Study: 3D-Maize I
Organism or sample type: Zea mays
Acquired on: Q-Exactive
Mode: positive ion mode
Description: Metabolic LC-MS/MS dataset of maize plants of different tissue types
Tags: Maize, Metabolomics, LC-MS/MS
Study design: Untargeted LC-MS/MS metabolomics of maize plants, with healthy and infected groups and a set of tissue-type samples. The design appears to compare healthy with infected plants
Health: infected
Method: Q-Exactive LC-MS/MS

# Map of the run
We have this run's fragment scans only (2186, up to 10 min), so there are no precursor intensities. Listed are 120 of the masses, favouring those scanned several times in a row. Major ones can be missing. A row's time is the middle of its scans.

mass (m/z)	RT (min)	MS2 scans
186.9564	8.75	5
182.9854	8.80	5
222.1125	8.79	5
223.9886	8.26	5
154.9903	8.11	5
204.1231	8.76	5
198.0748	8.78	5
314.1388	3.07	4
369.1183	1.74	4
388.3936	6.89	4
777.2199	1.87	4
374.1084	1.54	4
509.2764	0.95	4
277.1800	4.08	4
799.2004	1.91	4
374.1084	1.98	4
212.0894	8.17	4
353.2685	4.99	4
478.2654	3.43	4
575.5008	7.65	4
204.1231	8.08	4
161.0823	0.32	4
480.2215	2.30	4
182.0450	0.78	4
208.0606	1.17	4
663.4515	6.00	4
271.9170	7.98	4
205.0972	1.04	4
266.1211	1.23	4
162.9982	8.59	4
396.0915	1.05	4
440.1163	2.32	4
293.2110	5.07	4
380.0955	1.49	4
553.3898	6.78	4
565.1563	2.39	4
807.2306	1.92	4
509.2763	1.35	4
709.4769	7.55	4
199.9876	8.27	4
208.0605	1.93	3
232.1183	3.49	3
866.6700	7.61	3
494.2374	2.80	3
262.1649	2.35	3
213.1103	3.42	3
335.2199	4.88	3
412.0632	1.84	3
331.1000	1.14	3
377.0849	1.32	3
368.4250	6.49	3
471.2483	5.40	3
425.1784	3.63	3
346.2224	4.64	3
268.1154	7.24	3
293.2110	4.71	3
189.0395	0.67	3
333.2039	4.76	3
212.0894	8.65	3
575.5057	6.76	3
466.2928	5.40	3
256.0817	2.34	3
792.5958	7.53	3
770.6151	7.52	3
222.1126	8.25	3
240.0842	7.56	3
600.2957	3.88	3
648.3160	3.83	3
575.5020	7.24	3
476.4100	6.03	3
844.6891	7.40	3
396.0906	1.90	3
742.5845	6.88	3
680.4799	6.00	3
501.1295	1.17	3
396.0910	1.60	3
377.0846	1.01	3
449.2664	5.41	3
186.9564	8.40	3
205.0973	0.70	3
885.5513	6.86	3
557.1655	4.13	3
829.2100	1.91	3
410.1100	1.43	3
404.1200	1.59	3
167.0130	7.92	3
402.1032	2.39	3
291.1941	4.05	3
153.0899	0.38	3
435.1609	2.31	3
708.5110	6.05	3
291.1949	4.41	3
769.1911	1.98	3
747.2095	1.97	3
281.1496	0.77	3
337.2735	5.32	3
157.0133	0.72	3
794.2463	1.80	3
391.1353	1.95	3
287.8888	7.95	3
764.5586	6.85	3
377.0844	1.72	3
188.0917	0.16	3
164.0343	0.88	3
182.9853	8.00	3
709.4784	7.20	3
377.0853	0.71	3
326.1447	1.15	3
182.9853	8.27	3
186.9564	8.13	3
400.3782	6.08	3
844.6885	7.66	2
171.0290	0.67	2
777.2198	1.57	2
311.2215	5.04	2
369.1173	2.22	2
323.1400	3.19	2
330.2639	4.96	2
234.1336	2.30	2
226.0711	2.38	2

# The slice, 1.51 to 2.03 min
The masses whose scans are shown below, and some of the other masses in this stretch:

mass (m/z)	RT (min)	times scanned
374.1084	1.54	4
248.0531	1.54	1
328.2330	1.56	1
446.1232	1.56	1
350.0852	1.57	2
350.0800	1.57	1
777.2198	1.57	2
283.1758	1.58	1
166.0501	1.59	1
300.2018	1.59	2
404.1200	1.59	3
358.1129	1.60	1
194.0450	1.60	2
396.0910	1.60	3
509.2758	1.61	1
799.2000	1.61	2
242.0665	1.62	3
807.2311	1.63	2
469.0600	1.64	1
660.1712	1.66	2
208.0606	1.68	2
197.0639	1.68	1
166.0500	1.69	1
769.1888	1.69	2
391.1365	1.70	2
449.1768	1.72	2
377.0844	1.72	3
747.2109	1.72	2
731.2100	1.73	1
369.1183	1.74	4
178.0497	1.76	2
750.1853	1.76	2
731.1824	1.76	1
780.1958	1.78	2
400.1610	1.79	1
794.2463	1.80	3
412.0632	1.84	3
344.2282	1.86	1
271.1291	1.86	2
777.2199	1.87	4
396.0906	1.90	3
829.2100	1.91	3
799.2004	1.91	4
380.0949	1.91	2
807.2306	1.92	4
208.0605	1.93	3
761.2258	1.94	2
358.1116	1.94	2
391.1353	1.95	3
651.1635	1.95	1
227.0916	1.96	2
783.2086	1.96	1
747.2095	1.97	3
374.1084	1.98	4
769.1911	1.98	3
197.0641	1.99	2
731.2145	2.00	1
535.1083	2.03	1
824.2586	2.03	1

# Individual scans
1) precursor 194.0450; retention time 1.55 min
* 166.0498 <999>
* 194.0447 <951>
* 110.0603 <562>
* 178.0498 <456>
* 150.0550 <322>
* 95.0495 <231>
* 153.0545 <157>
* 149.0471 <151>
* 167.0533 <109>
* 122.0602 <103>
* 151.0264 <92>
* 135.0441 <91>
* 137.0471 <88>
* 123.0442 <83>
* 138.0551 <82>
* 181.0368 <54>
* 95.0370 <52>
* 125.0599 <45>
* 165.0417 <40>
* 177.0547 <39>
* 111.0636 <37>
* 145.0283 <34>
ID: Ion formula C9H8NO4+; adduct and structure open.
Annotated peaks: 95.0495: C6H7O+; 110.0603: C6H8NO+; 122.0602: C7H8NO+; 123.0442: C7H7O2+; 135.0441: C8H7O2+; 138.0551: C7H8NO2+; 149.0471: C8H7NO2+•; 150.0550: C8H8NO2+; 166.0498: C8H8NO3+; 194.0447: precursor

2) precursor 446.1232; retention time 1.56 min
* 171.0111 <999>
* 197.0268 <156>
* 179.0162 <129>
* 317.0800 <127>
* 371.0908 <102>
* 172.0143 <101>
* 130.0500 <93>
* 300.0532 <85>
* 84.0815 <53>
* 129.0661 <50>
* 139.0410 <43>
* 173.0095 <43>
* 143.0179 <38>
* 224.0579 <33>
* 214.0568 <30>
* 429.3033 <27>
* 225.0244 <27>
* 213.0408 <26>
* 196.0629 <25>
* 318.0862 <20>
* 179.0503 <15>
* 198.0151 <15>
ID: Ion C17H24N3O9S+, likely [M+H]+ of C17H23N3O9S; structure open.
Ranked candidates for C17H23N3O9S [M+H]+: COc1cc(O)cc(SCC(NC(=O)CCC(N)C(=O)O)C(=O)NCC(=O)O)c1O: 0.07; Cc1c(O)cc(O)c(O)c1SCC(NC(=O)CCC(N)C(=O)O)C(=O)NCC(=O)O (in silico): 0.04; Cc1cc(O)c(O)c(O)c1SCC(NC(=O)CCC(N)C(=O)O)C(=O)NCC(=O)O (in silico): 0.04; Cc1c(SCC(NC(=O)CCC(N)C(=O)O)C(=O)NCC(=O)O)cc(O)c(O)c1O (in silico): 0.03; something else: 0.82
Annotated peaks: 84.0815: C5H10N+; 129.0661: C5H9N2O2+; 130.0500: C5H8NO3+; 171.0111: C7H7O3S+; 179.0162: C9H7O2S+; 197.0268: C9H9O3S+; 300.0532: C12H14NO6S+; 317.0800: C12H17N2O6S+; 371.0908: C15H19N2O7S+

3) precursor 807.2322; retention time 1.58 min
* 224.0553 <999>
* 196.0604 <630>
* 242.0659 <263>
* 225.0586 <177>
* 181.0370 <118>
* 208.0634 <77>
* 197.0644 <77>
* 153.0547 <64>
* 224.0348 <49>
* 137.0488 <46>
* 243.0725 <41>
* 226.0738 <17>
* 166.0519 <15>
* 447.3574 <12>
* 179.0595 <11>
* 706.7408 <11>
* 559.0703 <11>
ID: Ion formula C32H43N2O22+; adduct and structure open. Class: Organooxygen compounds.
Annotated peaks: 153.0547: C8H9O3+; 181.0370: C8H7NO4+•; 196.0604: C9H10NO4+; 224.0553: C10H10NO5+; 242.0659: C10H12NO6+; 243.0725: C7H15O9+

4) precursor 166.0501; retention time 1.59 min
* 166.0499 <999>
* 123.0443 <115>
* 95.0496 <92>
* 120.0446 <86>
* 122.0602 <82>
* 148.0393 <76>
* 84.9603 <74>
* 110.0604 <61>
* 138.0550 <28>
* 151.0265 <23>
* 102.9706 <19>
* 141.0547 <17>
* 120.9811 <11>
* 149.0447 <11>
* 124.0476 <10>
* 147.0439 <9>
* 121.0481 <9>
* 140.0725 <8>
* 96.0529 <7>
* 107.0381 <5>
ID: Ion formula C8H8NO3+; adduct and structure open. Possibly formed in the source.
Annotated peaks: 95.0496: C6H7O+; 110.0604: C6H8NO+; 120.0446: C7H6NO+; 122.0602: C7H8NO+; 123.0443: C7H7O2+; 138.0550: C7H8NO2+; 148.0393: C8H6NO2+; 151.0265: C7H5NO3+•; 166.0499: precursor

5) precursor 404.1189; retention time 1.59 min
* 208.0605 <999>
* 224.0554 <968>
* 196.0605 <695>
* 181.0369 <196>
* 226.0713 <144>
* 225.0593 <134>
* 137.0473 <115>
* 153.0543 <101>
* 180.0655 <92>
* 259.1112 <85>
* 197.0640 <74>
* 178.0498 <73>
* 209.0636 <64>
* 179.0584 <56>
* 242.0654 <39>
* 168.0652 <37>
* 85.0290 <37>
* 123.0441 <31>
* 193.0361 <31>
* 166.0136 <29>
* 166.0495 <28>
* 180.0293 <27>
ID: Ion C16H22NO11+, likely [M+H]+ of C16H21NO11; structure open.
Ranked candidates for C16H21NO11 [M+H]+: COc1ccc2c(c1OC)OC(OC1OC(CO)C(O)C(O)C1O)C(=O)N2O: 0.46; COc1cc2c(cc1OC)N(O)C(=O)C(OC1OC(CO)C(O)C(O)C1O)O2 (in silico): 0.03; something else: 0.51
Annotated peaks: 137.0473: C7H7NO2+•; 153.0543: C8H9O3+; 178.0498: C9H8NO3+; 180.0655: C9H10NO3+; 181.0369: C8H7NO4+•; 196.0605: C9H10NO4+; 208.0605: C10H10NO4+; 224.0554: C10H10NO5+; 226.0713: C10H12NO5+

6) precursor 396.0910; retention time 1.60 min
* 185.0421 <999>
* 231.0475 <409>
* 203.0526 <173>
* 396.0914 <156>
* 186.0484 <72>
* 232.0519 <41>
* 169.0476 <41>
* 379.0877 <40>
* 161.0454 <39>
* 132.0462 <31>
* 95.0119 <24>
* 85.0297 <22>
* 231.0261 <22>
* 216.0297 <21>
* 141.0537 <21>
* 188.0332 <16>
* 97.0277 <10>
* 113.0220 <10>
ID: Likely DIMBOA + O-Hex, COc1ccc2c(c1)OC(OC1OC(CO)C(O)C(O)C1O)C(=O)N2O or a close isomer (C15H19NO10, [M+Na]+).
Annotated peaks: 169.0476: C6H10NaO4+; 185.0421: C6H10NaO5+; 203.0526: C6H12NaO6+; 231.0475: C7H12NaO7+; 396.0914: precursor

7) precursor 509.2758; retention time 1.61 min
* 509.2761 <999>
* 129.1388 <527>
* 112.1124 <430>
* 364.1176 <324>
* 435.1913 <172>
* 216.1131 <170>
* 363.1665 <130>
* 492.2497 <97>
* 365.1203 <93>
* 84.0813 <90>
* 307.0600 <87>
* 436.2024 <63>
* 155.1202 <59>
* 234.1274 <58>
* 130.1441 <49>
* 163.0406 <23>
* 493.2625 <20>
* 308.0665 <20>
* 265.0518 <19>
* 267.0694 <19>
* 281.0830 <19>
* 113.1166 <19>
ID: Ion C28H37N4O5+, likely [M+H]+ of C28H36N4O5; structure open.
Annotated peaks: 84.0813: C5H10N+; 112.1124: C7H14N+; 129.1388: C7H17N2+; 216.1131: C12H14N3O+; 234.1274: C17H16N+; 307.0600: C18H11O5+; 363.1665: C17H23N4O5+; 435.1913: C25H27N2O5+; 492.2497: C28H34N3O5+; 509.2761: precursor

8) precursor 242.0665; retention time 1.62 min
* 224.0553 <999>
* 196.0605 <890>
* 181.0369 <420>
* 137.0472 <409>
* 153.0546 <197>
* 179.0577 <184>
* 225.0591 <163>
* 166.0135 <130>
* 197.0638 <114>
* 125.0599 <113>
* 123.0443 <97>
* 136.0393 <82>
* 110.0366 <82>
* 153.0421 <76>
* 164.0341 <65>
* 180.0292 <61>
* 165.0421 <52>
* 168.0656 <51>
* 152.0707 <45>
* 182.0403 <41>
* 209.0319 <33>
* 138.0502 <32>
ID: Ion formula C10H12NO6+; adduct and structure open.
Annotated peaks: 123.0443: C7H7O2+; 125.0599: C7H9O2+; 136.0393: C7H6NO2+; 137.0472: C7H7NO2+•; 152.0707: C8H10NO2+; 153.0546: C8H9O3+; 164.0341: C8H6NO3+; 166.0135: C7H4NO4+; 168.0656: C8H10NO3+; 179.0577: C9H9NO3+•; 180.0292: C8H6NO4+; 181.0369: C8H7NO4+•; 196.0605: C9H10NO4+; 224.0553: C10H10NO5+

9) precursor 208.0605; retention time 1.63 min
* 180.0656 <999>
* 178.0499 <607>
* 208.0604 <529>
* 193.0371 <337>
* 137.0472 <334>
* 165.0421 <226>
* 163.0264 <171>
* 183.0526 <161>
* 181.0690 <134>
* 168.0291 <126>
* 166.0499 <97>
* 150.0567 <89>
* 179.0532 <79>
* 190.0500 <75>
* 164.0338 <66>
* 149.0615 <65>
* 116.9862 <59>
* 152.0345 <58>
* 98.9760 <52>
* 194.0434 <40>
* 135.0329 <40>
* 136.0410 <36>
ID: Ion formula C10H10NO4+; adduct and structure open. Possibly formed in the source.
Annotated peaks: 137.0472: C7H7NO2+•; 152.0345: C7H6NO3+; 163.0264: C8H5NO3+•; 164.0338: C8H6NO3+; 165.0421: C8H7NO3+•; 166.0499: C8H8NO3+; 168.0291: C7H6NO4+; 178.0499: C9H8NO3+; 180.0656: C9H10NO3+; 183.0526: C8H9NO4+•; 190.0500: C10H8NO3+; 193.0371: C9H7NO4+•; 208.0604: precursor

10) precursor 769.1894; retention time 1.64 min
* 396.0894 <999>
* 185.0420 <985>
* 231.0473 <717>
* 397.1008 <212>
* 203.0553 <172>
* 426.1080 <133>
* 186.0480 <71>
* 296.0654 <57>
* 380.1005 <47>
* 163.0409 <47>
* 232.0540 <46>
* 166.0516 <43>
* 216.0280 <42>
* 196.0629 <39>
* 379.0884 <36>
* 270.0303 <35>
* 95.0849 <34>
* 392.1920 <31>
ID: Ion formula C30H38N2NaO20+; adduct and structure open.
Annotated peaks: 185.0420: C6H10NaO5+; 203.0553: C8H11O6+; 216.0280: C9H7NNaO4+; 396.0894: C15H19NNaO10+; 426.1080: C11H24NO16+

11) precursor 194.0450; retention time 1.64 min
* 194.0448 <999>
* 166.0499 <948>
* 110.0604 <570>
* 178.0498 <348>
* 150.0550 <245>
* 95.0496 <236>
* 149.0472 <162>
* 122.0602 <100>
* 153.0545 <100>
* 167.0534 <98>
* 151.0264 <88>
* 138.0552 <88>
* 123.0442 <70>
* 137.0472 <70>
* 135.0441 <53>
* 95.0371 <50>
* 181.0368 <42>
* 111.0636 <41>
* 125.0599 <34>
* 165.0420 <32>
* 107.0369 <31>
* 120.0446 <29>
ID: Ion formula C9H8NO4+; adduct and structure open.
Annotated peaks: 95.0496: C6H7O+; 110.0604: C6H8NO+; 122.0602: C7H8NO+; 123.0442: C7H7O2+; 135.0441: C8H7O2+; 138.0552: C7H8NO2+; 149.0472: C8H7NO2+•; 150.0550: C8H8NO2+; 166.0499: C8H8NO3+; 194.0448: precursor

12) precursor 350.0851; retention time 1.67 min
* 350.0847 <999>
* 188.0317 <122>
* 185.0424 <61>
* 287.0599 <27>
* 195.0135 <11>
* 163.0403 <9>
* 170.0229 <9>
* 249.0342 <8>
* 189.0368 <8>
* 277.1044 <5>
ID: Ion C14H17NNaO8+, likely [M+Na]+ of C14H17NO8; structure open.
Ranked candidates for C14H17NO8 [M+Na]+: HBOA + O-Hex, O=C1Nc2ccccc2OC1OC1OC(CO)C(O)C(O)C1O: 0.14; O=C1Oc2ccccc2NC1OC1OC(CO)C(O)C(O)C1O: 0.04; something else: 0.82
Annotated peaks: 185.0424: C6H10NaO5+; 188.0317: C8H7NNaO3+; 195.0135: C5H7O8+; 350.0847: precursor

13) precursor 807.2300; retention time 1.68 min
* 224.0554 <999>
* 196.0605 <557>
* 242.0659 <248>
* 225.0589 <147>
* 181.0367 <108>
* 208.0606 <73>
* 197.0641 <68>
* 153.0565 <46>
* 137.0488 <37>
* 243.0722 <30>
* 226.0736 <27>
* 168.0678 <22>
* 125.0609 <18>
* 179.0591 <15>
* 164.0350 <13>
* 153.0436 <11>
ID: Elutes with scan 5, and together they fit one molecule, C16H21NO11, as [M+H]+ there and [2M+H]+ here. The ion is then C32H43N2O22+.
Annotated peaks: 181.0367: C8H7NO4+•; 196.0605: C9H10NO4+; 208.0606: C10H10NO4+; 224.0554: C10H10NO5+; 242.0659: C10H12NO6+

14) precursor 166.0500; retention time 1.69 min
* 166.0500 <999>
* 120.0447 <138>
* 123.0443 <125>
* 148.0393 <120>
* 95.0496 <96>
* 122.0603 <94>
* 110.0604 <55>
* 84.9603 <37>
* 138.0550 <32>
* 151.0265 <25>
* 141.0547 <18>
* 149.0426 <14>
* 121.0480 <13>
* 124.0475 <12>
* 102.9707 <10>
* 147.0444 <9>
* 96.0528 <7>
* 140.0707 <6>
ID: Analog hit: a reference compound | O=C1CCc2ccc(O)cc2O1 | [M+H]+ | delta +0.9952 | +N -CH. 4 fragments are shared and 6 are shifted. So [M+H]+ of C8H7NO3. The scaffold is a hypothesis.
Annotated peaks: 95.0496: C6H7O+; 120.0447: C7H6NO+; 122.0603: C7H8NO+; 123.0443: C7H7O2+; 138.0550: C7H8NO2+; 148.0393: C8H6NO2+; 166.0500: precursor

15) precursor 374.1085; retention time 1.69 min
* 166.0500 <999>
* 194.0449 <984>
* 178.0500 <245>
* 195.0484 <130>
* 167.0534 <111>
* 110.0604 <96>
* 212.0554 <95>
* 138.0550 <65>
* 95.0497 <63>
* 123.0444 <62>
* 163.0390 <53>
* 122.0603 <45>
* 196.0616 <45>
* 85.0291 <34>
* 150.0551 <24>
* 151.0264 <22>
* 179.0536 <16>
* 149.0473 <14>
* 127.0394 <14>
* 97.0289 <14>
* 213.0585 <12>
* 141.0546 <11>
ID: Appears at about the same time as scan 6, and together they fit one molecule, C15H19NO10, as [M+Na]+ there and [M+H]+ here. Tentative: DIMBOA + O-Hex (C15H19NO10, [M+H]+), COc1ccc2c(c1)OC(OC1OC(CO)C(O)C(O)C1O)C(=O)N2O, or a close isomer.
Annotated peaks: 85.0291: C4H5O2+; 95.0497: C6H7O+; 110.0604: C6H8NO+; 122.0603: C7H8NO+; 138.0550: C7H8NO2+; 166.0500: C8H8NO3+; 178.0500: C9H8NO3+; 194.0449: C9H8NO4+; 196.0616: C9H10NO4+; 212.0554: C9H10NO5+

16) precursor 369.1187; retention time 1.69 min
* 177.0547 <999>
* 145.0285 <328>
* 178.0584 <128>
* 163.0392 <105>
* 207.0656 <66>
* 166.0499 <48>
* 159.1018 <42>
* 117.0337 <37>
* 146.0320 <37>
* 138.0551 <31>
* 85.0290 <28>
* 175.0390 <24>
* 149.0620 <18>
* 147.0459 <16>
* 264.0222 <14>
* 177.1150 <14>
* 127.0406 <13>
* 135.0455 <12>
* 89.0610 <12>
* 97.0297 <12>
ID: Formula: undetermined. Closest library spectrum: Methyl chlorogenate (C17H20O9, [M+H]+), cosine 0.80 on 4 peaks; too weak to name it.

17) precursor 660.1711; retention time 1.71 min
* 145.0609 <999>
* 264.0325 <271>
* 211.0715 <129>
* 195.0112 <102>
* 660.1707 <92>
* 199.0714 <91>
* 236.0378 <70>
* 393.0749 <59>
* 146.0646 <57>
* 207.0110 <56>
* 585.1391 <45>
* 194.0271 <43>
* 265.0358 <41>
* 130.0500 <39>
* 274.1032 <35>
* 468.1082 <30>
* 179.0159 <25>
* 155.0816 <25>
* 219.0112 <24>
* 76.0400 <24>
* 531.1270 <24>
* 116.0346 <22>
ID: Ion C26H34N3O15S+, likely [M+H]+ of C26H33N3O15S; structure open.
Annotated peaks: 145.0609: C5H9N2O3+; 194.0271: C9H8NO2S+; 195.0112: C9H7O3S+; 199.0714: C8H11N2O4+; 207.0110: C10H7O3S+; 211.0715: C9H11N2O4+; 236.0378: C11H10NO3S+; 393.0749: C17H17N2O7S+; 585.1391: C24H29N2O13S+; 660.1707: precursor

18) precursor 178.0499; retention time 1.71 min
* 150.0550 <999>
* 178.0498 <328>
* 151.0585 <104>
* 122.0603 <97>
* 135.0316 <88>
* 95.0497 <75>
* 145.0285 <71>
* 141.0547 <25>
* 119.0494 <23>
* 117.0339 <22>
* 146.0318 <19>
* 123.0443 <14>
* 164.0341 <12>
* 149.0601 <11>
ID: Ion formula C9H8NO3+; adduct and structure open.
Annotated peaks: 95.0497: C6H7O+; 122.0603: C7H8NO+; 150.0550: C8H8NO2+; 178.0498: precursor

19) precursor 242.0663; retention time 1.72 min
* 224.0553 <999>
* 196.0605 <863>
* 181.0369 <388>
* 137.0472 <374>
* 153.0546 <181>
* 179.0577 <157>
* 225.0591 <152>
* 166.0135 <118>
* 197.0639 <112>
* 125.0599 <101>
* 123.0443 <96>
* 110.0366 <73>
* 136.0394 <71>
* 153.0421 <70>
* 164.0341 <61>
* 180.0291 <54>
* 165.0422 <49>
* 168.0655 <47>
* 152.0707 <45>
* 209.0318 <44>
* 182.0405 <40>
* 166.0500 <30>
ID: Ion formula C10H12NO6+; adduct and structure open.
Annotated peaks: 123.0443: C7H7O2+; 125.0599: C7H9O2+; 136.0394: C7H6NO2+; 137.0472: C7H7NO2+•; 152.0707: C8H10NO2+; 153.0546: C8H9O3+; 164.0341: C8H6NO3+; 166.0135: C7H4NO4+; 168.0655: C8H10NO3+; 179.0577: C9H9NO3+•; 180.0291: C8H6NO4+; 181.0369: C8H7NO4+•; 196.0605: C9H10NO4+; 224.0553: C10H10NO5+

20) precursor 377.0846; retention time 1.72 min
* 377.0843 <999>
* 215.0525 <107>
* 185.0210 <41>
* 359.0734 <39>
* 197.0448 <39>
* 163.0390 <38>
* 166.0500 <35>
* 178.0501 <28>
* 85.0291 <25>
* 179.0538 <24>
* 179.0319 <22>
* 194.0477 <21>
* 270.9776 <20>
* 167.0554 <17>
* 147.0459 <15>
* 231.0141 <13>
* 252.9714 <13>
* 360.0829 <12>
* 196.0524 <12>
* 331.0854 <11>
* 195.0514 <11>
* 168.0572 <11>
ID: Chlorogenic Acid, O=C(C=Cc1ccc(O)c(O)c1)OC1CC(O)(C(=O)O)CC(O)C1O or a close isomer (C16H18O9, [M+Na]+).
Ranked candidates for C16H18O9 [M+Na]+: Chlorogenic Acid, O=C(C=Cc1ccc(O)c(O)c1)OC1CC(O)(C(=O)O)CC(O)C1O: 0.44; Cryptochlorogenic acid, O=C(C=Cc1ccc(O)c(O)c1)OC1C(O)CC(O)(C(=O)O)CC1O: 0.13; 1-Caffeoylquinic acid, O=C(C=Cc1ccc(O)c(O)c1)OC1(C(=O)O)CC(O)C(O)C(O)C1: 0.06; O=COC1(O)CC(O)C(OC(=O)C=Cc2ccc(O)c(O)c2)C(O)C1: 0.06; O=C(C=Cc1cc(O)cc(O)c1)OC1CC(O)(C(=O)O)CC(O)C1O: 0.04; something else: 0.27
Annotated peaks: 85.0291: C4H5O2+; 163.0390: C9H7O3+; 179.0319: C7H8NaO4+; 185.0210: C9H6NaO3+; 196.0524: C13H8O2+•; 197.0448: C9H9O5+; 215.0525: C7H12NaO6+; 231.0141: C8H7O8+; 359.0734: C16H16NaO8+; 360.0829: C16H17NaO8+•; 377.0843: precursor

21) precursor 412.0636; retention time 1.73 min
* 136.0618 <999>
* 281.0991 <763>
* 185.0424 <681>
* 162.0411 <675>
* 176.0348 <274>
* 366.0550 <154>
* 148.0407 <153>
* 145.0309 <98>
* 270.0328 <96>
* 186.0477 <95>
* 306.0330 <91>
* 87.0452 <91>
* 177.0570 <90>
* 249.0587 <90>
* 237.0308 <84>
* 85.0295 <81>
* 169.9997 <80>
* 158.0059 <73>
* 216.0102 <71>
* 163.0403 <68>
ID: Ion formula C15H19KNO10+; adduct and structure open. This ion alone may not settle the call.

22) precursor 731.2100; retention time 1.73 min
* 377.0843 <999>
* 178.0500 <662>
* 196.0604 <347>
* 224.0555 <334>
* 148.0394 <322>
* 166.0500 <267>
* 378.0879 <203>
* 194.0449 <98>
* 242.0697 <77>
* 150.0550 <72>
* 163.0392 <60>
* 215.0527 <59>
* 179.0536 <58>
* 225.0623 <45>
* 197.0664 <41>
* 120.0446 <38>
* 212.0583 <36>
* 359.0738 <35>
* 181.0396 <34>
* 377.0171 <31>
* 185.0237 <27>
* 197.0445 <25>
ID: Ranked ion formulas (unconfirmed): C25H39N4O21+ 0.18. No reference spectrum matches.

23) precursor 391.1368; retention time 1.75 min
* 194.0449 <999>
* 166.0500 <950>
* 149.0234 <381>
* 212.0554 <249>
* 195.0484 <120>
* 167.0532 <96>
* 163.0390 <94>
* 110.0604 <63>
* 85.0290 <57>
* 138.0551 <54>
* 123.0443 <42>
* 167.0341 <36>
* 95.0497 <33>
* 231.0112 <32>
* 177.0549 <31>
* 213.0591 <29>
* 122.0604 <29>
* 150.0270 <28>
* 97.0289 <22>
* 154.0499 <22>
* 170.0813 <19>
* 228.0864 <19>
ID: Likely DIMBOA + O-Hex, COc1ccc2c(c1)OC(OC1OC(CO)C(O)C(O)C1O)C(=O)N2O or a close isomer (C15H19NO10, [M+NH4]+). Class: Organooxygen compounds.
Annotated peaks: 85.0290: C4H5O2+; 110.0604: C6H8NO+; 123.0443: C7H7O2+; 138.0551: C7H8NO2+; 149.0234: C8H5O3+; 163.0390: C9H7O3+; 166.0500: C8H8NO3+; 194.0449: C9H8NO4+; 212.0554: C9H10NO5+

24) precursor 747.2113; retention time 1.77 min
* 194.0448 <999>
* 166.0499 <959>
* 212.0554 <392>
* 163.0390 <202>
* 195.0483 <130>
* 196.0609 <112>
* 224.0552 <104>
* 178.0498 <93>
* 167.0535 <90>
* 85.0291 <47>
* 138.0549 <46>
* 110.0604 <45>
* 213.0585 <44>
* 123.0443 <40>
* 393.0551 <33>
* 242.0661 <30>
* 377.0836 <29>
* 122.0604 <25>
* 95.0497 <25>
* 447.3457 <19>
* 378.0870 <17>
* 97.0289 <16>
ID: Appears at about the same time as scan 23, and together they fit one molecule, C15H19NO10, as [M+NH4]+ there and [2M+H]+ here. That would make the ion C30H39N2O20+.
Annotated peaks: 85.0291: C4H5O2+; 110.0604: C6H8NO+; 123.0443: C7H7O2+; 138.0549: C7H8NO2+; 163.0390: C9H7O3+; 166.0499: C8H8NO3+; 178.0498: C9H8NO3+; 194.0448: C9H8NO4+; 196.0609: C9H10NO4+; 212.0554: C9H10NO5+; 224.0552: C10H10NO5+

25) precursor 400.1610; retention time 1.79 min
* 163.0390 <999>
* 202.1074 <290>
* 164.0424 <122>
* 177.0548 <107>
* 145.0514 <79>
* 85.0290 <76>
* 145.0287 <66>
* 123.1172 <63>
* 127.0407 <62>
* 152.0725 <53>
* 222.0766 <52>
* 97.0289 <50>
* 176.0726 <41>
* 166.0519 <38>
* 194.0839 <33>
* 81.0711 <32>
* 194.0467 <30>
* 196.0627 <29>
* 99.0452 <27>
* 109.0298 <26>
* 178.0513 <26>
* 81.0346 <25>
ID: Fragments with one fitting formula: 145.0514 C7H5N4+, 123.1172 C9H15+, 97.0289 C5H5O2+, 85.0290 C4H5O2+. Formula: undetermined. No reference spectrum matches.

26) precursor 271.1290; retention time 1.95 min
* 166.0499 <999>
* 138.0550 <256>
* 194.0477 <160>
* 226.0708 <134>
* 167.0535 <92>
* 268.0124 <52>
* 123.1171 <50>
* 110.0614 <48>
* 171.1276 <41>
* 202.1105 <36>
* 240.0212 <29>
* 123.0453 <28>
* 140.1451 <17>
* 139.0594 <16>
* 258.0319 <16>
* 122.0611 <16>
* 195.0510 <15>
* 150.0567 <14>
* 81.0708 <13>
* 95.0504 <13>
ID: Ion formula probably C12H19N2O5+. This scan alone may not settle the call.
Annotated peaks: 123.1171: C9H15+; 138.0550: C7H8NO2+; 166.0499: C8H8NO3+; 226.0708: C10H12NO5+

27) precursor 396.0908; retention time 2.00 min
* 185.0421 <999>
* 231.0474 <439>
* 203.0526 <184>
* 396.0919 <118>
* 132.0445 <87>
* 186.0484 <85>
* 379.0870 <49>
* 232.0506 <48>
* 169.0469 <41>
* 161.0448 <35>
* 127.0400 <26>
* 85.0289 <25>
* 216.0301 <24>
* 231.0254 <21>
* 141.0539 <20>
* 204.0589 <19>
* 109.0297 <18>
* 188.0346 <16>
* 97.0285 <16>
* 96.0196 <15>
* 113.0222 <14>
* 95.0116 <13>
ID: Likely DIMBOA + O-Hex, COc1ccc2c(c1)OC(OC1OC(CO)C(O)C(O)C1O)C(=O)N2O or a close isomer (C15H19NO10, [M+Na]+).
Annotated peaks: 132.0445: C8H6NO+; 169.0469: C6H10NaO4+; 185.0421: C6H10NaO5+; 203.0526: C6H12NaO6+; 231.0474: C7H12NaO7+; 396.0919: precursor

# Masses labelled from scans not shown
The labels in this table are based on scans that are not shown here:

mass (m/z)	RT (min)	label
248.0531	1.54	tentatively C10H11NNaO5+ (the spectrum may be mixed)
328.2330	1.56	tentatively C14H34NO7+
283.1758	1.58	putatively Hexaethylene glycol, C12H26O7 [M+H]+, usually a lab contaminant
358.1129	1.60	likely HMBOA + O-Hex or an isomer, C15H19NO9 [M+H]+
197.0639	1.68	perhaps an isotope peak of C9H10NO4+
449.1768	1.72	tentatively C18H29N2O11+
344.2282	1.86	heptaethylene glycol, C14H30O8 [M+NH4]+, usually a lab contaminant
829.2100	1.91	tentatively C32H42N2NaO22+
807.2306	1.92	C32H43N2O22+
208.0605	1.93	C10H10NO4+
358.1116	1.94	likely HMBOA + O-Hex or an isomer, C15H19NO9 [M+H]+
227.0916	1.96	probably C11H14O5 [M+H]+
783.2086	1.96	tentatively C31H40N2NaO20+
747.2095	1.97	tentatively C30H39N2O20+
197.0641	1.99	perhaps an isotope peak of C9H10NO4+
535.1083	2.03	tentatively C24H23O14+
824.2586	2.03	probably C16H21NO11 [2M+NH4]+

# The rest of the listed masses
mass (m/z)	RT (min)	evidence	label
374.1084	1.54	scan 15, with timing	probably [M+H]+ of the molecule that gives 396.0910 (likely DIMBOA + O-Hex or an isomer)
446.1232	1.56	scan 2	probably C17H23N3O9S [M+H]+
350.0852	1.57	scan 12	probably C14H17NO8 [M+Na]+
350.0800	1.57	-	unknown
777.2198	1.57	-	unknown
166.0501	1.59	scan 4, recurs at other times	C8H8NO3+ (perhaps background, or a peak's tail)
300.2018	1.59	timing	probably [M+NH4]+ of the molecule that gives 283.1758 (putatively Hexaethylene glycol), usually a lab contaminant
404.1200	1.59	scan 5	probably C16H21NO11 [M+H]+
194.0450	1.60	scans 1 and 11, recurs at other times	C9H8NO4+ (perhaps background, or a peak's tail)
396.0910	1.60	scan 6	likely DIMBOA + O-Hex or an isomer, C15H19NO10 [M+Na]+
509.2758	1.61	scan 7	probably C28H36N4O5 [M+H]+
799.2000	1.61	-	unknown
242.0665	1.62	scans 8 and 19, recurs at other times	C10H12NO6+ (perhaps background, or a peak's tail)
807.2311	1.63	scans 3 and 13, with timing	probably [2M+H]+ of the molecule that gives 404.1200 (C16H21NO11)
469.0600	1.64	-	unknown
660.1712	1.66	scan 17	probably C26H33N3O15S [M+H]+
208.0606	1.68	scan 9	C10H10NO4+
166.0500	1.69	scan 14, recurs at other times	probably C8H7NO3 [M+H]+ (perhaps background, or a peak's tail)
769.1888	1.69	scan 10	C30H38N2NaO20+
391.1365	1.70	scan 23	likely DIMBOA + O-Hex or an isomer, C15H19NO10 [M+NH4]+
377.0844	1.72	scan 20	Chlorogenic Acid or an isomer, C16H18O9 [M+Na]+
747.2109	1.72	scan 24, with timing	probably [2M+H]+ of the molecule that gives 391.1365 (likely DIMBOA + O-Hex or an isomer)
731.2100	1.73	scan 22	unknown
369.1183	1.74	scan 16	unknown
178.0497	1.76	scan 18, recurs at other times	C9H8NO3+ (perhaps background, or a peak's tail)
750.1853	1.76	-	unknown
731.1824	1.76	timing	probably [2M+Na]+ of the molecule that gives 377.0844 (Chlorogenic Acid or an isomer)
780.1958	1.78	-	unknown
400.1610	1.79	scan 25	unknown
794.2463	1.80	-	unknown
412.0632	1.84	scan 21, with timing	probably [M+K]+ of the molecule that gives 396.0906 (likely DIMBOA + O-Hex or an isomer)
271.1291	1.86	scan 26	tentatively C12H19N2O5+
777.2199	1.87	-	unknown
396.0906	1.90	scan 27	likely DIMBOA + O-Hex or an isomer, C15H19NO10 [M+Na]+
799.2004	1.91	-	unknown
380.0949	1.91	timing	probably [M+Na]+ of the molecule that gives 358.1116 (likely HMBOA + O-Hex or an isomer)
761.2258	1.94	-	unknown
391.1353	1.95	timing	probably [M+NH4]+ of the molecule that gives 396.0906 (likely DIMBOA + O-Hex or an isomer)
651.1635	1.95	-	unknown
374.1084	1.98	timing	probably [M+H]+ of the molecule that gives 396.0906 (likely DIMBOA + O-Hex or an isomer)
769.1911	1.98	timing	probably [2M+Na]+ of the molecule that gives 396.0906 (likely DIMBOA + O-Hex or an isomer)
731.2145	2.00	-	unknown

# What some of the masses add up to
- At 1.58 min, 2 masses probably come from one molecule, putatively Hexaethylene glycol (C12H26O7), usually a lab contaminant: 283.1758 [M+H]+ and 300.2018 [M+NH4]+.
- At 1.59 min, 2 masses probably come from one molecule, C16H21NO11: 404.1200 [M+H]+ and 807.2311 [2M+H]+.
- At 1.60 min, 2 masses probably come from one molecule, likely DIMBOA + O-Hex or an isomer (C15H19NO10): 396.0910 [M+Na]+ and 374.1084 [M+H]+.
- At 1.70 min, 2 masses probably come from one molecule, likely DIMBOA + O-Hex or an isomer (C15H19NO10): 391.1365 [M+NH4]+ and 747.2109 [2M+H]+.
- At 1.72 min, 2 masses probably come from one molecule, Chlorogenic Acid or an isomer (C16H18O9): 377.0844 [M+Na]+ and 731.1824 [2M+Na]+.
- At 1.90 min, 5 masses probably come from one molecule, likely DIMBOA + O-Hex or an isomer (C15H19NO10): 396.0906 [M+Na]+, 374.1084 [M+H]+, 391.1353 [M+NH4]+, 412.0632 [M+K]+ and 769.1911 [2M+Na]+.
- At 1.94 min, 2 masses probably come from one molecule, likely HMBOA + O-Hex or an isomer (C15H19NO9): 358.1116 [M+H]+ and 380.0949 [M+Na]+.